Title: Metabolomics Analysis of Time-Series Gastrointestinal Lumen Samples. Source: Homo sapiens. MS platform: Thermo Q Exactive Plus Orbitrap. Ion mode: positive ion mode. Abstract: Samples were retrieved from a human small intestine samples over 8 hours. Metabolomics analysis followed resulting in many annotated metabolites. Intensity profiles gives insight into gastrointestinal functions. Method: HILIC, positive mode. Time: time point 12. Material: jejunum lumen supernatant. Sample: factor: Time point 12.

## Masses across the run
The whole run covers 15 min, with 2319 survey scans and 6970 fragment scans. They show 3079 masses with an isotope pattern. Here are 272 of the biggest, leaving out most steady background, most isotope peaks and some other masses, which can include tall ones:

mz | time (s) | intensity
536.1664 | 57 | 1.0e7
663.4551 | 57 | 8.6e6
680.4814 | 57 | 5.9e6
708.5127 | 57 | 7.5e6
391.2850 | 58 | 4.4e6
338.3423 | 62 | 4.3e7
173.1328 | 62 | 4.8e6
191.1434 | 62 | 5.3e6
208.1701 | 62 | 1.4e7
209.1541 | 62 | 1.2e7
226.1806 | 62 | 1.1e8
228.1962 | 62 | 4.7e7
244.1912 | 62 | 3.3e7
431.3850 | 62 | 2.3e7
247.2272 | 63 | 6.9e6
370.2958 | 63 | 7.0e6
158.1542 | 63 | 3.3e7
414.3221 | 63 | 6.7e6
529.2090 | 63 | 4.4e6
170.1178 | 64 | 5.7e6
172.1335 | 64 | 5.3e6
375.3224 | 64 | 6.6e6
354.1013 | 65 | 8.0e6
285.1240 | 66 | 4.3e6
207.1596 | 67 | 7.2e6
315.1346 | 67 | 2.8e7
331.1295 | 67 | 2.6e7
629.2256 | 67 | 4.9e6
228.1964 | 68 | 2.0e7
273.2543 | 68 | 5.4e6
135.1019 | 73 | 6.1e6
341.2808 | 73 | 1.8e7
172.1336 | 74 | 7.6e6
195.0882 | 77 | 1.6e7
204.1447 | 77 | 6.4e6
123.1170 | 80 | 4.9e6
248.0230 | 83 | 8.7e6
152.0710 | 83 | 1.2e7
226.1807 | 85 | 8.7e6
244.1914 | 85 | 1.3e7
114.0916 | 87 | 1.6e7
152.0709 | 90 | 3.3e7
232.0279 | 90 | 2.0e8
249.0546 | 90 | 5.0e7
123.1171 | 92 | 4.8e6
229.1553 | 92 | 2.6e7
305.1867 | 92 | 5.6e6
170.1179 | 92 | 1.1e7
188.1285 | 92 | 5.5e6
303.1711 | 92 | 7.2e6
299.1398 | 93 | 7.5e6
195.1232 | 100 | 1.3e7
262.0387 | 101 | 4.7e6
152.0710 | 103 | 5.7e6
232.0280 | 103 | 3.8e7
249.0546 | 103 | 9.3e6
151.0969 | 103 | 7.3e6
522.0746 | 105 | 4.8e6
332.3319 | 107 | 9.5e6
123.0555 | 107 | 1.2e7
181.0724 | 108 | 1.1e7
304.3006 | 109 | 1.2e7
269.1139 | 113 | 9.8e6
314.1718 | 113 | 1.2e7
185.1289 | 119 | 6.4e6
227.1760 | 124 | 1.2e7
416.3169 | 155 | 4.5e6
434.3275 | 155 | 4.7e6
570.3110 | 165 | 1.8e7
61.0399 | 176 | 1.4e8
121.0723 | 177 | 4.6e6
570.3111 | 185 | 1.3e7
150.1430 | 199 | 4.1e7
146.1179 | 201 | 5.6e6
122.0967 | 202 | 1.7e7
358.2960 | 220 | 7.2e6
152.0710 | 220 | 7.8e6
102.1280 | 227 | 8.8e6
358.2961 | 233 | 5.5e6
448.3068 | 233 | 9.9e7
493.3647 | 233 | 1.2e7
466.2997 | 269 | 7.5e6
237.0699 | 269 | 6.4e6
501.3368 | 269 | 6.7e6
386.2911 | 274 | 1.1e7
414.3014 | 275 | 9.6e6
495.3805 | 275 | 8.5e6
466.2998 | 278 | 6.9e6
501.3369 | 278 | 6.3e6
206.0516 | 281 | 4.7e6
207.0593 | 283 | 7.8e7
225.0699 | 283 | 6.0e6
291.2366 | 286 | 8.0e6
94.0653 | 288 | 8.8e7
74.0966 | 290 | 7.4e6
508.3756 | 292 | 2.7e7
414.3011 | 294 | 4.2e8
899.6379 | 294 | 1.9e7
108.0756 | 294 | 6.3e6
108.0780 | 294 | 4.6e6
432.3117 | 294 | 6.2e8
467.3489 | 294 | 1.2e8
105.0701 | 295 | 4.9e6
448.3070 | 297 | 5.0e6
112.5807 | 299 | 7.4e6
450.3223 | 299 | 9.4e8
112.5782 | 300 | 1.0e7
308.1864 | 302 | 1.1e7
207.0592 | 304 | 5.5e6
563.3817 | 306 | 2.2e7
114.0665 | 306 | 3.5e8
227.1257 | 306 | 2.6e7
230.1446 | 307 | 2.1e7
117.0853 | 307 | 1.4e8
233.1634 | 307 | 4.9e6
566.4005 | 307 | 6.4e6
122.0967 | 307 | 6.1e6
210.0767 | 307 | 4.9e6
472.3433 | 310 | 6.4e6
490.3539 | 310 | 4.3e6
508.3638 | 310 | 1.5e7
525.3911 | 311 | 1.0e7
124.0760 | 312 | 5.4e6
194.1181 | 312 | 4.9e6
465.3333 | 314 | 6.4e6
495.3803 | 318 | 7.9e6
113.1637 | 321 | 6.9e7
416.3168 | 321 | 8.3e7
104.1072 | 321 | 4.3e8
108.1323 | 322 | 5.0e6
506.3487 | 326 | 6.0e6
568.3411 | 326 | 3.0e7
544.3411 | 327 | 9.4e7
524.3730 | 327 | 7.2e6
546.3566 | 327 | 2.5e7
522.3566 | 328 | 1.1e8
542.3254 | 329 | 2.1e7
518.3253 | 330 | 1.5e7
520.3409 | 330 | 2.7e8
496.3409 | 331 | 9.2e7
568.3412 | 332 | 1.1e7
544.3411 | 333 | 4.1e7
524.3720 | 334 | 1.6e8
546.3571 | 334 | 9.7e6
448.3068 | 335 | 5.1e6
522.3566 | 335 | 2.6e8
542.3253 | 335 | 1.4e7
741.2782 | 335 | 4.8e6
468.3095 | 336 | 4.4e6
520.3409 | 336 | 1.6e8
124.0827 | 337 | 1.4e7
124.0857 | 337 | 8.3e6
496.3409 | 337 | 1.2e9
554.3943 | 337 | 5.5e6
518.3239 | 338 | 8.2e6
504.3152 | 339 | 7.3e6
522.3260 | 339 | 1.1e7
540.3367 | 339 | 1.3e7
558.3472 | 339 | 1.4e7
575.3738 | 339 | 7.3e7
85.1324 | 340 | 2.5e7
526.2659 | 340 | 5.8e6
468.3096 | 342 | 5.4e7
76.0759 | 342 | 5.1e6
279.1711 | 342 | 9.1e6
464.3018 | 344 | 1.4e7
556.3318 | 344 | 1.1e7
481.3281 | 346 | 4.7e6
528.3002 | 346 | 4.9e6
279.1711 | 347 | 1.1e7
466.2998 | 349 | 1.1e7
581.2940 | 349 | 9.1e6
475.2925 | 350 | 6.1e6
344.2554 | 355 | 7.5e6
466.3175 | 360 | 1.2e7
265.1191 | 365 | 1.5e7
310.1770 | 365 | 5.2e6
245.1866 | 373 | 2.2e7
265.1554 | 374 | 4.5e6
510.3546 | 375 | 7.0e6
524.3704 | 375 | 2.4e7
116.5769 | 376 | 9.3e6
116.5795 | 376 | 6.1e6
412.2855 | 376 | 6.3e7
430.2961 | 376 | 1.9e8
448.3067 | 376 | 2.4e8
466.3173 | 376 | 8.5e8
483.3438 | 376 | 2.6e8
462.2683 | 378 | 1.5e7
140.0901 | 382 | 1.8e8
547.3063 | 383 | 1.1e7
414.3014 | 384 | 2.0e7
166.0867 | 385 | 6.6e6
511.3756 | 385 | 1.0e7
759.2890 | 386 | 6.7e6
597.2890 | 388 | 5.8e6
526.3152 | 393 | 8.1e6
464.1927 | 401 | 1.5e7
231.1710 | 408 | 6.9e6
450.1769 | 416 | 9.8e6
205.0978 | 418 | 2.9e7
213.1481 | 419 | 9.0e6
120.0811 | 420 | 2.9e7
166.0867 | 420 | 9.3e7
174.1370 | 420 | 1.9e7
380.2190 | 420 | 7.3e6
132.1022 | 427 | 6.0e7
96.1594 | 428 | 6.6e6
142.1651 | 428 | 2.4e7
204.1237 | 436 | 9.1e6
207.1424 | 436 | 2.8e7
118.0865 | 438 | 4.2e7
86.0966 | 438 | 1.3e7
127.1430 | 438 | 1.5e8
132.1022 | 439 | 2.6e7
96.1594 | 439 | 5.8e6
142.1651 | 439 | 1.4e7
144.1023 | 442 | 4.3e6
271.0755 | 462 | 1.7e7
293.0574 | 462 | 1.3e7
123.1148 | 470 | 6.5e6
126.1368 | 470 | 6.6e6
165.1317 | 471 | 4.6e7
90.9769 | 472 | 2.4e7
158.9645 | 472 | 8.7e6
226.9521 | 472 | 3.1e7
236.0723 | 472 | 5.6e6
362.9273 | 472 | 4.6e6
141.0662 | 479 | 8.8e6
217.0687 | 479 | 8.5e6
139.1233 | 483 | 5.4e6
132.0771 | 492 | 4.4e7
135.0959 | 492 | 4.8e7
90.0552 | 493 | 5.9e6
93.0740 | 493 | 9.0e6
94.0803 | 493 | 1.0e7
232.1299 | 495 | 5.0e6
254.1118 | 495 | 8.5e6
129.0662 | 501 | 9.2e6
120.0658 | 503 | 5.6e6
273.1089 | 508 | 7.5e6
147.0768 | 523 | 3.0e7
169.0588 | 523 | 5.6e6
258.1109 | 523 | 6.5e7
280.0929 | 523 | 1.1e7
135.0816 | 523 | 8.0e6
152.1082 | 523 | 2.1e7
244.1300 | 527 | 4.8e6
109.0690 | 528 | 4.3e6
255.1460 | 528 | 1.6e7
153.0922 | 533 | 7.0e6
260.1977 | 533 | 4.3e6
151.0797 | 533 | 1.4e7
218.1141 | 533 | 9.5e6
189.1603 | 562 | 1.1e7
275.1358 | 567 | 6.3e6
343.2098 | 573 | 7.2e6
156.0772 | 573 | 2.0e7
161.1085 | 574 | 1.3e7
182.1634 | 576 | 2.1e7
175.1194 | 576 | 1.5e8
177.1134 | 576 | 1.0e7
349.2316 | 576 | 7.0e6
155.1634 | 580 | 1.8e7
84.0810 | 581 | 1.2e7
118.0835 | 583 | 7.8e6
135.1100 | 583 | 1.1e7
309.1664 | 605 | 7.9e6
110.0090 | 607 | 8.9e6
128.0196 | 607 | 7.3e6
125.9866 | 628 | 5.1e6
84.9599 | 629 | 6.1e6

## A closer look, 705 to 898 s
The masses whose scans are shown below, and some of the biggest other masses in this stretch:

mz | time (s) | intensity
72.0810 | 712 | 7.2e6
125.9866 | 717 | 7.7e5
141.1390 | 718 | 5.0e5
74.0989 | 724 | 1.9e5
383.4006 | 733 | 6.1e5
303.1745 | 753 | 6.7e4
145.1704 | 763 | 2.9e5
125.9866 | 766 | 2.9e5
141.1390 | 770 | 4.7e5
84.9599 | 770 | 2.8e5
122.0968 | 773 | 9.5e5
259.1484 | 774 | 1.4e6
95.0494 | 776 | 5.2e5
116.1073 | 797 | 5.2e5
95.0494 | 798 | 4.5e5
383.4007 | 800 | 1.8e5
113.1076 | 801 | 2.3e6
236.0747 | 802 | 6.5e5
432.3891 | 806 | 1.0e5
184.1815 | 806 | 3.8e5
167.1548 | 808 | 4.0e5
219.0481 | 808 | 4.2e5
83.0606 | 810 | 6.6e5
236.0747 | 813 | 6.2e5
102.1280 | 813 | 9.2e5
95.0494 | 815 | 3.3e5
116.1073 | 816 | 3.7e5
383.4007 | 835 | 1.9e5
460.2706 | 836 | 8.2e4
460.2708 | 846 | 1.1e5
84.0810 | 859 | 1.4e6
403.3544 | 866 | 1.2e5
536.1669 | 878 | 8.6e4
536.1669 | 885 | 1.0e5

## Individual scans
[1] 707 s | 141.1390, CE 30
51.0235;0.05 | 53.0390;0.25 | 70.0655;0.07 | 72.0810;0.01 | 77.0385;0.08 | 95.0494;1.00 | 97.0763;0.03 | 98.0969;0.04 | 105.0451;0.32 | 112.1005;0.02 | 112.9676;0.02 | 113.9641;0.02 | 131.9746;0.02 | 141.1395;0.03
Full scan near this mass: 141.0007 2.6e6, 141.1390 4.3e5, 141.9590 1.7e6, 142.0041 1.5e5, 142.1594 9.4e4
C8H17N2+; most likely C8H16N2 as [M+H]+. No structure assigned. Some main peaks are unassigned, so the spectrum may be mixed. The spectrum may be mixed.

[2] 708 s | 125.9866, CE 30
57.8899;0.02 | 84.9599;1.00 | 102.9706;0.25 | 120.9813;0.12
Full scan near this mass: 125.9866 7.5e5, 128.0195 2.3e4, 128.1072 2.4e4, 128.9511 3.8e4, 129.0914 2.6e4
Likely calcium adduct ion: CaC3H4NO2+. Estimated probability 0.65.

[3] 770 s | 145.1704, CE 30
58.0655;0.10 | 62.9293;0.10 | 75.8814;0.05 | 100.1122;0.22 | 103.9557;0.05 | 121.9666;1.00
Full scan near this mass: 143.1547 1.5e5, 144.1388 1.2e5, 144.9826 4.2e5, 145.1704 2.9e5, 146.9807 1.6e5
Ion formula probably C8H21N2+. Some main peaks are unassigned, so the spectrum may be mixed. The spectrum may be mixed.

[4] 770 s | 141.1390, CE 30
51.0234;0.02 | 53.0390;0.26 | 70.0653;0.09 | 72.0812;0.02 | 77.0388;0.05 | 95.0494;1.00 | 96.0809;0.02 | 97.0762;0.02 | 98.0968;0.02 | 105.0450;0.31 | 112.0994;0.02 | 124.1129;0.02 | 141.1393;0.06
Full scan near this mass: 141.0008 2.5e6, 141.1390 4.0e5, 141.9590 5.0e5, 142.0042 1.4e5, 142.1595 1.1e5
C8H17N2+; most likely C8H16N2 as [M+H]+. No structure assigned. Some main peaks are unassigned, so the spectrum may be mixed. The spectrum may be mixed.

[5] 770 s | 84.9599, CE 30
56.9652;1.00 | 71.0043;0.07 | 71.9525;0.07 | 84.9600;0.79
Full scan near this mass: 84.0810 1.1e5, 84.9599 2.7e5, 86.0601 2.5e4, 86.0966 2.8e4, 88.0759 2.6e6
Reads as inorganic or metal-containing ion. A better scan would help confirm this. Estimated probability 0.78.

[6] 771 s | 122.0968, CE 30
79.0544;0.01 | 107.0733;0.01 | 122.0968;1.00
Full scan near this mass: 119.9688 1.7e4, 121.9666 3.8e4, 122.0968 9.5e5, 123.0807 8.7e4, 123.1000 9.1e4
C8H12N+; most likely C8H11N as [M+H]+. No structure assigned. A better scan would help confirm this. Estimated probability 0.75.
Chance of each structure for C8H11N [M+H]+:
- 5-Ethyl-2-methylpyridine, CCc1ccc(C)nc1 0.33
- 2,5-Xylidine, Cc1ccc(C)c(N)c1 0.09
- 2,4,6-Trimethylpyridine, Cc1cc(C)nc(C)c1 0.05
- other 0.53
Annotated peaks:
- 79.0544 C6H7+ (loss of C2H5N)
- 107.0733 C7H9N+•
- 122.0968 C8H12N+ (precursor)

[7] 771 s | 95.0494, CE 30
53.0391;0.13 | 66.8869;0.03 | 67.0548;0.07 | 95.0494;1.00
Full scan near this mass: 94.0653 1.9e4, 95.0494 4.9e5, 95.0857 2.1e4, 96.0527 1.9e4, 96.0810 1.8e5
Ion formula probably C6H7O+. Estimated probability 0.89.
Chance of each structure:
- 2-methyltricyclo[1.1.0.02,4]butane-1-carbaldehyde, CC12C3C1C32C=O as [M+H]+ 0.12
- 2-ethynylbut-3-enal, C#CC(C=C)C=O as [M+H]+ 0.07
- 5-Methylfurfuryl alcohol, Cc1ccc(CO)o1 as [M+H-H2O]+ 0.04
- other 0.77
Annotated peaks:
- 53.0391 C4H5+ (loss of C2H2O)
- 67.0548 C5H7+ (loss of CO)
- 95.0494 C6H7O+ (precursor)

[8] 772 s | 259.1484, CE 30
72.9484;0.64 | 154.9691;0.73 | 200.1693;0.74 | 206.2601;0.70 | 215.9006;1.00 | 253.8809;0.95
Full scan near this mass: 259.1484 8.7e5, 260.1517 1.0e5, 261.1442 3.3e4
Reads as inorganic or metal-containing ion. A better scan would help confirm this. Estimated probability 0.78.

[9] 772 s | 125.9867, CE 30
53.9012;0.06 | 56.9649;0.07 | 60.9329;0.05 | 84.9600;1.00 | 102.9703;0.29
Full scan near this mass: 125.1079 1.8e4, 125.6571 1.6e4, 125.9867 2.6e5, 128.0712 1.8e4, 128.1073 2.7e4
Reads as inorganic or metal-containing ion. Estimated probability 0.65.

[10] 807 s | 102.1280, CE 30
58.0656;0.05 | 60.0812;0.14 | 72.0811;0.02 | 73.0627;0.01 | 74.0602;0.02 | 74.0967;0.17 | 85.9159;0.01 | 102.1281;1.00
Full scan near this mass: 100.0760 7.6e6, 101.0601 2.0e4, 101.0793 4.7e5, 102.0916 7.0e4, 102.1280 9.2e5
Composition C6H16N+; not identified further. Estimated probability 1.00. Likely class: Organonitrogen compounds.
Annotated peaks:
- 58.0656 C3H8N+ (loss of C3H8)
- 60.0812 C3H10N+ (loss of C3H6)
- 72.0811 C4H10N+ (loss of C2H6)
- 74.0967 C4H12N+ (loss of C2H4)
- 102.1281 C6H16N+ (precursor)

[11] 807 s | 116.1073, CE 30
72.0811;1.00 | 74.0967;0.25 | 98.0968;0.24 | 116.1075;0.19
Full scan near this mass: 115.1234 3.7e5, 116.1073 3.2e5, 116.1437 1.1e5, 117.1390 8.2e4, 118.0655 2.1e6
Composition C6H14NO+; not identified further. Estimated probability 1.00.
Annotated peaks:
- 72.0811 C4H10N+ (loss of C2H4O)
- 74.0967 C4H12N+ (loss of C2H2O)
- 98.0968 C6H12N+ (loss of H2O)
- 116.1075 C6H14NO+ (precursor)

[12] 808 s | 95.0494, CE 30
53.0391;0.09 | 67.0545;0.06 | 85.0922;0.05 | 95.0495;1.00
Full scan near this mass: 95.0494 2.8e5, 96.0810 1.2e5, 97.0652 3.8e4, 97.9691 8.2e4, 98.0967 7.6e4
Composition C6H7O+; not identified further. Estimated probability 0.96.
Chance of each structure:
- 2-propa-1,2-dienylcyclopropan-1-one, C=C=CC1CC1=O as [M+H]+ 0.06
- 2-ethynylbut-3-enal, C#CC(C=C)C=O as [M+H]+ 0.06
- 5-Methylfurfuryl alcohol, Cc1ccc(CO)o1 as [M+H-H2O]+ 0.06
- other 0.82
Annotated peaks:
- 53.0391 C4H5+ (loss of C2H2O)
- 67.0545 C5H7+ (loss of CO)
- 95.0495 C6H7O+ (precursor)

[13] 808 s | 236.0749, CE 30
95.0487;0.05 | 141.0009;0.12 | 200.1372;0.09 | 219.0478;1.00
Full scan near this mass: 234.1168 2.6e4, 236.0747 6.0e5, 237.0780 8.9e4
[M+NH4]+ of C12H10O2S: Diphenylsulfone, O=S(=O)(c1ccccc1)c1ccccc1. Estimated probability 0.95. Likely class: Benzene and substituted derivatives.
Chance of each structure for C12H10O2S [M+NH4]+:
- Diphenylsulfone, O=S(=O)(c1ccccc1)c1ccccc1 0.95
- other 0.05
Annotated peaks:
- 95.0487 C6H7O+ (loss of C6H7NOS)
- 141.0009 C6H5O2S+ (piece *S(=O)(=O)c1ccccc1)
- 219.0478 C12H11O2S+ (loss of NH3)

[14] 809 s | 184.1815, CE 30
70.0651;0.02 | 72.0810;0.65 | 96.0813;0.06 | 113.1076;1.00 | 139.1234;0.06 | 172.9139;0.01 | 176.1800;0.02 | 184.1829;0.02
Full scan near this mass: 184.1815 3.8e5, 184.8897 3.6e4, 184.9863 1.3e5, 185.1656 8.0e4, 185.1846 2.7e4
Composition C10H22N3+; not identified further. Estimated probability 1.00.
Annotated peaks:
- 72.0810 C4H10N+ (loss of C6H12N2)
- 96.0813 C6H10N+ (loss of C4H12N2)
- 113.1076 C6H13N2+ (loss of C4H9N)
- 139.1234 C8H15N2+ (loss of C2H7N)
- 184.1829 C10H22N3+ (precursor)

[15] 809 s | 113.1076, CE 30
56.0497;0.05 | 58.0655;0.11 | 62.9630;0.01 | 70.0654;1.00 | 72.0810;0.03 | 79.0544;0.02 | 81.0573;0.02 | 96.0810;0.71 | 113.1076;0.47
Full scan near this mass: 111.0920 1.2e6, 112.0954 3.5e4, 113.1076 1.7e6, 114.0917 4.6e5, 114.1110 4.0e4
Composition C6H13N2+; not identified further. Estimated probability 1.00.
Annotated peaks:
- 56.0497 C3H6N+ (loss of C3H7N)
- 58.0655 C3H8N+ (loss of C3H5N)
- 70.0654 C4H8N+ (loss of C2H5N)
- 96.0810 C6H10N+ (loss of NH3)
- 113.1076 C6H13N2+ (precursor)

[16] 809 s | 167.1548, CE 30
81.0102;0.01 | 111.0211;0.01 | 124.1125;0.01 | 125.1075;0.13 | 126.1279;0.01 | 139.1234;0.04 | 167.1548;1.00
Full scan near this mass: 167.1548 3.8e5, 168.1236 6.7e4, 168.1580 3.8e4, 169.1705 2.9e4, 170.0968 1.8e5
Composition C10H19N2+; not identified further. Estimated probability 1.00.
Annotated peaks:
- 124.1125 C8H14N+ (loss of C2H5N)
- 125.1075 C7H13N2+ (loss of C3H6)
- 126.1279 C8H16N+ (loss of C2H3N)
- 139.1234 C8H15N2+ (loss of C2H4)
- 167.1548 C10H19N2+ (precursor)

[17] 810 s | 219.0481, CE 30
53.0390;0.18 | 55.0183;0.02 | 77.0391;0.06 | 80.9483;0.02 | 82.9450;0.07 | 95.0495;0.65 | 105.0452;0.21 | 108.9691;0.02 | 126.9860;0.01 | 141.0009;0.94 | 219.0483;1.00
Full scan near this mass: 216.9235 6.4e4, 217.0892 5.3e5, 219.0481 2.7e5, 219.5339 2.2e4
C12H11O2S+; most likely C12H10O2S as [M+H]+. No structure assigned. Estimated probability 1.00. Likely class: Benzene and substituted derivatives.
Chance of each structure for C12H10O2S [M+H]+:
- Diphenylsulfone, O=S(=O)(c1ccccc1)c1ccccc1 0.47
- other 0.53
Annotated peaks:
- 53.0390 C4H5+ (loss of C8H6O2S)
- 77.0391 C6H5+ (loss of C6H6O2S)
- 95.0495 C6H7O+ (loss of C6H4OS)
- 141.0009 C6H5O2S+ (loss of C6H6)
- 219.0483 C12H11O2S+ (precursor)

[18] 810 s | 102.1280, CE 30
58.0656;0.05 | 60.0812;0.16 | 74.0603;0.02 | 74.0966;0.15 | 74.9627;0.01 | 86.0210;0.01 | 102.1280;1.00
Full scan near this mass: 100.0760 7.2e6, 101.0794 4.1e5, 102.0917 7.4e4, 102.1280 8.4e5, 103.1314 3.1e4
Composition C6H16N+; not identified further. Estimated probability 1.00. Likely class: Organonitrogen compounds.
Annotated peaks:
- 58.0656 C3H8N+ (loss of C3H8)
- 60.0812 C3H10N+ (loss of C3H6)
- 74.0966 C4H12N+ (loss of C2H4)
- 102.1280 C6H16N+ (precursor)

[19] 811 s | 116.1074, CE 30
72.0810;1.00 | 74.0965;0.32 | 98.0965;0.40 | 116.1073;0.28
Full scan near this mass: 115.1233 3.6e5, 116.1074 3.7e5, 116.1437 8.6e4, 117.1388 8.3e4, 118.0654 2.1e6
Composition C6H14NO+; not identified further. Estimated probability 1.00.
Annotated peaks:
- 72.0810 C4H10N+ (loss of C2H4O)
- 74.0965 C4H12N+ (loss of C2H2O)
- 98.0965 C6H12N+ (loss of H2O)
- 116.1073 C6H14NO+ (precursor)

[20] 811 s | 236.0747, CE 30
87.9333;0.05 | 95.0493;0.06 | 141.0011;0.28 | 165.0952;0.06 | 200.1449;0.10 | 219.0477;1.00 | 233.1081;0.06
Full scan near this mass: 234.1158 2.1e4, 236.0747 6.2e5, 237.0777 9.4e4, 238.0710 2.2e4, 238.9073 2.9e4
[M+NH4]+ of C12H10O2S: Diphenylsulfone, O=S(=O)(c1ccccc1)c1ccccc1. Estimated probability 0.94. Likely class: Benzene and substituted derivatives.
Chance of each structure for C12H10O2S [M+NH4]+:
- Diphenylsulfone, O=S(=O)(c1ccccc1)c1ccccc1 0.94
- other 0.06
Annotated peaks:
- 95.0493 C6H7O+ (loss of C6H7NOS)
- 141.0011 C6H5O2S+ (piece *S(=O)(=O)c1ccccc1)
- 219.0477 C12H11O2S+ (loss of NH3)

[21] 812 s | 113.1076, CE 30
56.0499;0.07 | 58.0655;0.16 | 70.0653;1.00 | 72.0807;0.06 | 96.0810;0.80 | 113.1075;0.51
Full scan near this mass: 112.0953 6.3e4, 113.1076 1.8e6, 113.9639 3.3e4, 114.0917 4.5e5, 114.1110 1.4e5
Composition C6H13N2+; not identified further. Estimated probability 1.00.
Annotated peaks:
- 56.0499 C3H6N+ (loss of C3H7N)
- 58.0655 C3H8N+ (loss of C3H5N)
- 70.0653 C4H8N+ (loss of C2H5N)
- 72.0807 C4H10N+ (loss of C2H3N)
- 96.0810 C6H10N+ (loss of NH3)
- 113.1075 C6H13N2+ (precursor)

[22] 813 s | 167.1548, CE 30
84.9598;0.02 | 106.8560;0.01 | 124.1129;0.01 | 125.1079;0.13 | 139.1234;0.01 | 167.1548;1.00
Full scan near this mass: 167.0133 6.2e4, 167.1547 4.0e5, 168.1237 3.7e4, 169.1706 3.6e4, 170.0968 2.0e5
Composition C10H19N2+; not identified further. Estimated probability 0.99.
Annotated peaks:
- 124.1129 C8H14N+ (loss of C2H5N)
- 125.1079 C7H13N2+ (loss of C3H6)
- 139.1234 C8H15N2+ (loss of C2H4)
- 167.1548 C10H19N2+ (precursor)

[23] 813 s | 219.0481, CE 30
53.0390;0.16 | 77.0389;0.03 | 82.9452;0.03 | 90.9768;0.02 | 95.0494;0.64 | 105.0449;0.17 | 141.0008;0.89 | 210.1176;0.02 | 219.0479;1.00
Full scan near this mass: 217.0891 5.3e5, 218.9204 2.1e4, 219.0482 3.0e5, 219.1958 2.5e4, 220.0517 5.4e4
C12H11O2S+; most likely C12H10O2S as [M+H]+. No structure assigned. Estimated probability 1.00. Likely class: Benzene and substituted derivatives.
Chance of each structure for C12H10O2S [M+H]+:
- Diphenylsulfone, O=S(=O)(c1ccccc1)c1ccccc1 0.47
- other 0.53
Annotated peaks:
- 53.0390 C4H5+ (loss of C8H6O2S)
- 95.0494 C6H7O+ (loss of C6H4OS)
- 141.0008 C6H5O2S+ (loss of C6H6)
- 219.0479 C12H11O2S+ (precursor)

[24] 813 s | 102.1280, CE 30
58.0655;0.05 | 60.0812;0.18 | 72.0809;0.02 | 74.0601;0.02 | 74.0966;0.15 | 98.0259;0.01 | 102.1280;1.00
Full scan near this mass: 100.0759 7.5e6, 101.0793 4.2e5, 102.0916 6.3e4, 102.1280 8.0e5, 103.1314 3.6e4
Composition C6H16N+; not identified further. Estimated probability 1.00. Likely class: Organonitrogen compounds.
Annotated peaks:
- 58.0655 C3H8N+ (loss of C3H8)
- 60.0812 C3H10N+ (loss of C3H6)
- 72.0809 C4H10N+ (loss of C2H6)
- 74.0966 C4H12N+ (loss of C2H4)
- 102.1280 C6H16N+ (precursor)

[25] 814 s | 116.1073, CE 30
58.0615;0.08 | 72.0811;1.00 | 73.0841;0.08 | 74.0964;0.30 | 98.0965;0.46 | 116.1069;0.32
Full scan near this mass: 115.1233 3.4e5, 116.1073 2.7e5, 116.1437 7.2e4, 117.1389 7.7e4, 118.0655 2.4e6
Composition C6H14NO+; not identified further. Estimated probability 1.00.
Annotated peaks:
- 72.0811 C4H10N+ (loss of C2H4O)
- 74.0964 C4H12N+ (loss of C2H2O)
- 98.0965 C6H12N+ (loss of H2O)
- 116.1069 C6H14NO+ (precursor)

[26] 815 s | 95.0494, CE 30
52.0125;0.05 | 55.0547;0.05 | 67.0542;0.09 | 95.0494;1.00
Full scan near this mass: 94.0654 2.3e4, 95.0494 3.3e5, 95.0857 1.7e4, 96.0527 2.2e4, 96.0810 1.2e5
Composition C6H7O+; not identified further. Estimated probability 0.95.
Chance of each structure for C6H6O [M+H]+:
- 3-methylpenta-1,2,4-trien-1-one, C=CC(C)=C=C=O 0.07
- hexa-1,2,3-trien-1-one, CCC=C=C=C=O 0.04
- other 0.89
Annotated peaks:
- 67.0542 C5H7+ (loss of CO)
- 95.0494 C6H7O+ (precursor)

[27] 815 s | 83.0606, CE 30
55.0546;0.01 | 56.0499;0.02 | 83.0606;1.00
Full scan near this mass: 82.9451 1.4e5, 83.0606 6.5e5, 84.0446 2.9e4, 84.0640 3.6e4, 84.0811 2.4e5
C4H7N2+; most likely C4H6N2 as [M+H]+. No structure assigned. Estimated probability 0.93.
Chance of each structure for C4H6N2 [M+H]+:
- Fomepizole, Cc1cn[nH]c1 0.35
- 4-methylimidazole, Cc1cnc[nH]1 0.05
- N-methylpyrazole, Cn1cccn1 0.04
- 5-methyl-1H-pyrazole, Cc1ccn[nH]1 0.03
- 1-Methylimidazole, Cn1ccnc1 0.03
- other 0.50
Annotated peaks:
- 56.0499 C3H6N+ (loss of HCN)
- 83.0606 C4H7N2+ (precursor)

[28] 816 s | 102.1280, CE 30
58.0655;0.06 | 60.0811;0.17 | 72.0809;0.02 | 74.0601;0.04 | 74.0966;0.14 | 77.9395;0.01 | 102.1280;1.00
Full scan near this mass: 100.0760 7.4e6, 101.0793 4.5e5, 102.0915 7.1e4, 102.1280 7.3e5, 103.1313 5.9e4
Composition C6H16N+; not identified further. Estimated probability 1.00. Likely class: Organonitrogen compounds.
Annotated peaks:
- 58.0655 C3H8N+ (loss of C3H8)
- 60.0811 C3H10N+ (loss of C3H6)
- 72.0809 C4H10N+ (loss of C2H6)
- 74.0966 C4H12N+ (loss of C2H4)
- 102.1280 C6H16N+ (precursor)

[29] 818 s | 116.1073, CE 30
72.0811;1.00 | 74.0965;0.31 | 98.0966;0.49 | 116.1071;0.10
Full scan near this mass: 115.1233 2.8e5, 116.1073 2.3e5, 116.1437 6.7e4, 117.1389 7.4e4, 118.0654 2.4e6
Composition C6H14NO+; not identified further. Estimated probability 1.00.
Annotated peaks:
- 72.0811 C4H10N+ (loss of C2H4O)
- 74.0965 C4H12N+ (loss of C2H2O)
- 98.0966 C6H12N+ (loss of H2O)
- 116.1071 C6H14NO+ (precursor)

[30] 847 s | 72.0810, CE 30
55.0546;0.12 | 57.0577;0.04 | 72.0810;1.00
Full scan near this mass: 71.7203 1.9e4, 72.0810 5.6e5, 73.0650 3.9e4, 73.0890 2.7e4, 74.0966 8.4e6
Composition C4H10N+; not identified further. Estimated probability 1.00.
Annotated peaks:
- 55.0546 C4H7+ (loss of NH3)
- 72.0810 C4H10N+ (precursor)

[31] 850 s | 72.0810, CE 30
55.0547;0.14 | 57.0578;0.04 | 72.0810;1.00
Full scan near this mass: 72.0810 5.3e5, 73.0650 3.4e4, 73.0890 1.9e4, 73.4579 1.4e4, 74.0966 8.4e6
Composition C4H10N+; not identified further. Estimated probability 1.00.
Annotated peaks:
- 55.0547 C4H7+ (loss of NH3)
- 72.0810 C4H10N+ (precursor)

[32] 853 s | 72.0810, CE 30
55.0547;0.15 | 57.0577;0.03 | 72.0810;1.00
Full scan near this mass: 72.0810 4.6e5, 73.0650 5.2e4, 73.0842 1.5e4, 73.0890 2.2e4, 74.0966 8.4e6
Composition C4H10N+; not identified further. Estimated probability 1.00.
Annotated peaks:
- 55.0547 C4H7+ (loss of NH3)
- 72.0810 C4H10N+ (precursor)

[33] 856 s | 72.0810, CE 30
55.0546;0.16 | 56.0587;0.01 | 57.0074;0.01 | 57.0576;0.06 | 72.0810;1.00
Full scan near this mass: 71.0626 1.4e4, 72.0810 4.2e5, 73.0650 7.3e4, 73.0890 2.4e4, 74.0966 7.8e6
C4H10N+; most likely C4H9N as [M+H]+. No structure assigned. A better scan would help confirm this. Estimated probability 0.85.
Chance of each structure:
- Pyrrolidine, C1CCNC1 as [M+H]+ 0.38
- 1-amino-2-methylpropan-2-ol, CC(C)(O)CN as [M+H-H2O]+ 0.05
- other 0.57
Annotated peaks:
- 55.0546 C4H7+ (loss of NH3)
- 72.0810 C4H10N+ (precursor)

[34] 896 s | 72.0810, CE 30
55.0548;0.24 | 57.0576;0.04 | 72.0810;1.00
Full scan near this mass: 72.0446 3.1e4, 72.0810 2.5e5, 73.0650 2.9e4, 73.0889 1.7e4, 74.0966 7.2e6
Composition C4H10N+; not identified further. Estimated probability 1.00.
Annotated peaks:
- 55.0548 C4H7+ (loss of NH3)
- 72.0810 C4H10N+ (precursor)

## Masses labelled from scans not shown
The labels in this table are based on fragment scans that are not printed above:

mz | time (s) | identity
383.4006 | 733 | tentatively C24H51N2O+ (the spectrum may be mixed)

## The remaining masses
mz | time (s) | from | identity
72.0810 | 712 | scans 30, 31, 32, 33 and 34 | probably C4H9N [M+H]+
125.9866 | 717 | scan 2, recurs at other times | probably a calcium adduct ion (perhaps background, or a peak's tail)
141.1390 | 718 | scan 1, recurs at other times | probably C8H16N2 [M+H]+ (the spectrum may be mixed) (perhaps background, or a peak's tail)
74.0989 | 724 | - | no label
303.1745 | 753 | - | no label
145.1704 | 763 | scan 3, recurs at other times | tentatively C8H21N2+ (the spectrum may be mixed) (perhaps background, or a peak's tail)
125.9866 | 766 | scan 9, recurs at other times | probably an inorganic or metal-containing ion (perhaps background, or a peak's tail)
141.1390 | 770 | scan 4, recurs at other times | probably C8H16N2 [M+H]+ (the spectrum may be mixed) (perhaps background, or a peak's tail)
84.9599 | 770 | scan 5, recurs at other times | probably an inorganic or metal-containing ion (perhaps background, or a peak's tail)
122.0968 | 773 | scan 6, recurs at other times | probably C8H11N [M+H]+ (perhaps background, or a peak's tail)
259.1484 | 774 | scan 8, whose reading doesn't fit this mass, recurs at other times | no label (perhaps background, or a peak's tail)
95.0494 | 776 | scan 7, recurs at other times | tentatively C6H7O+ (perhaps background, or a peak's tail)
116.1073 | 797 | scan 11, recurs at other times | C6H14NO+ (perhaps background, or a peak's tail)
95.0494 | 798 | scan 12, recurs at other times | C6H7O+ (perhaps background, or a peak's tail)
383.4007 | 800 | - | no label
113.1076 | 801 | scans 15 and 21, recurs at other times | C6H13N2+ (perhaps background, or a peak's tail)
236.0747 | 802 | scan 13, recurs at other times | Diphenylsulfone, C12H10O2S [M+NH4]+, usually a lab contaminant (perhaps background, or a peak's tail)
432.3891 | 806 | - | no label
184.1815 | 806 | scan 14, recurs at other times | C10H22N3+ (perhaps background, or a peak's tail)
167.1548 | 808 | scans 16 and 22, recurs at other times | C10H19N2+ (perhaps background, or a peak's tail)
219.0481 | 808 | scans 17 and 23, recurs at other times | probably C12H10O2S [M+H]+ (perhaps background, or a peak's tail)
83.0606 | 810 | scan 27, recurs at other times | probably C4H6N2 [M+H]+ (perhaps background, or a peak's tail)
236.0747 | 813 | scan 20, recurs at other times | Diphenylsulfone, C12H10O2S [M+NH4]+, usually a lab contaminant (perhaps background, or a peak's tail)
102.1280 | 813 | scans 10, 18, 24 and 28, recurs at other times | C6H16N+ (perhaps background, or a peak's tail)
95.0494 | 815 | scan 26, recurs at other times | C6H7O+ (perhaps background, or a peak's tail)
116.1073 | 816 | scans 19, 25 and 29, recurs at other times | C6H14NO+ (perhaps background, or a peak's tail)
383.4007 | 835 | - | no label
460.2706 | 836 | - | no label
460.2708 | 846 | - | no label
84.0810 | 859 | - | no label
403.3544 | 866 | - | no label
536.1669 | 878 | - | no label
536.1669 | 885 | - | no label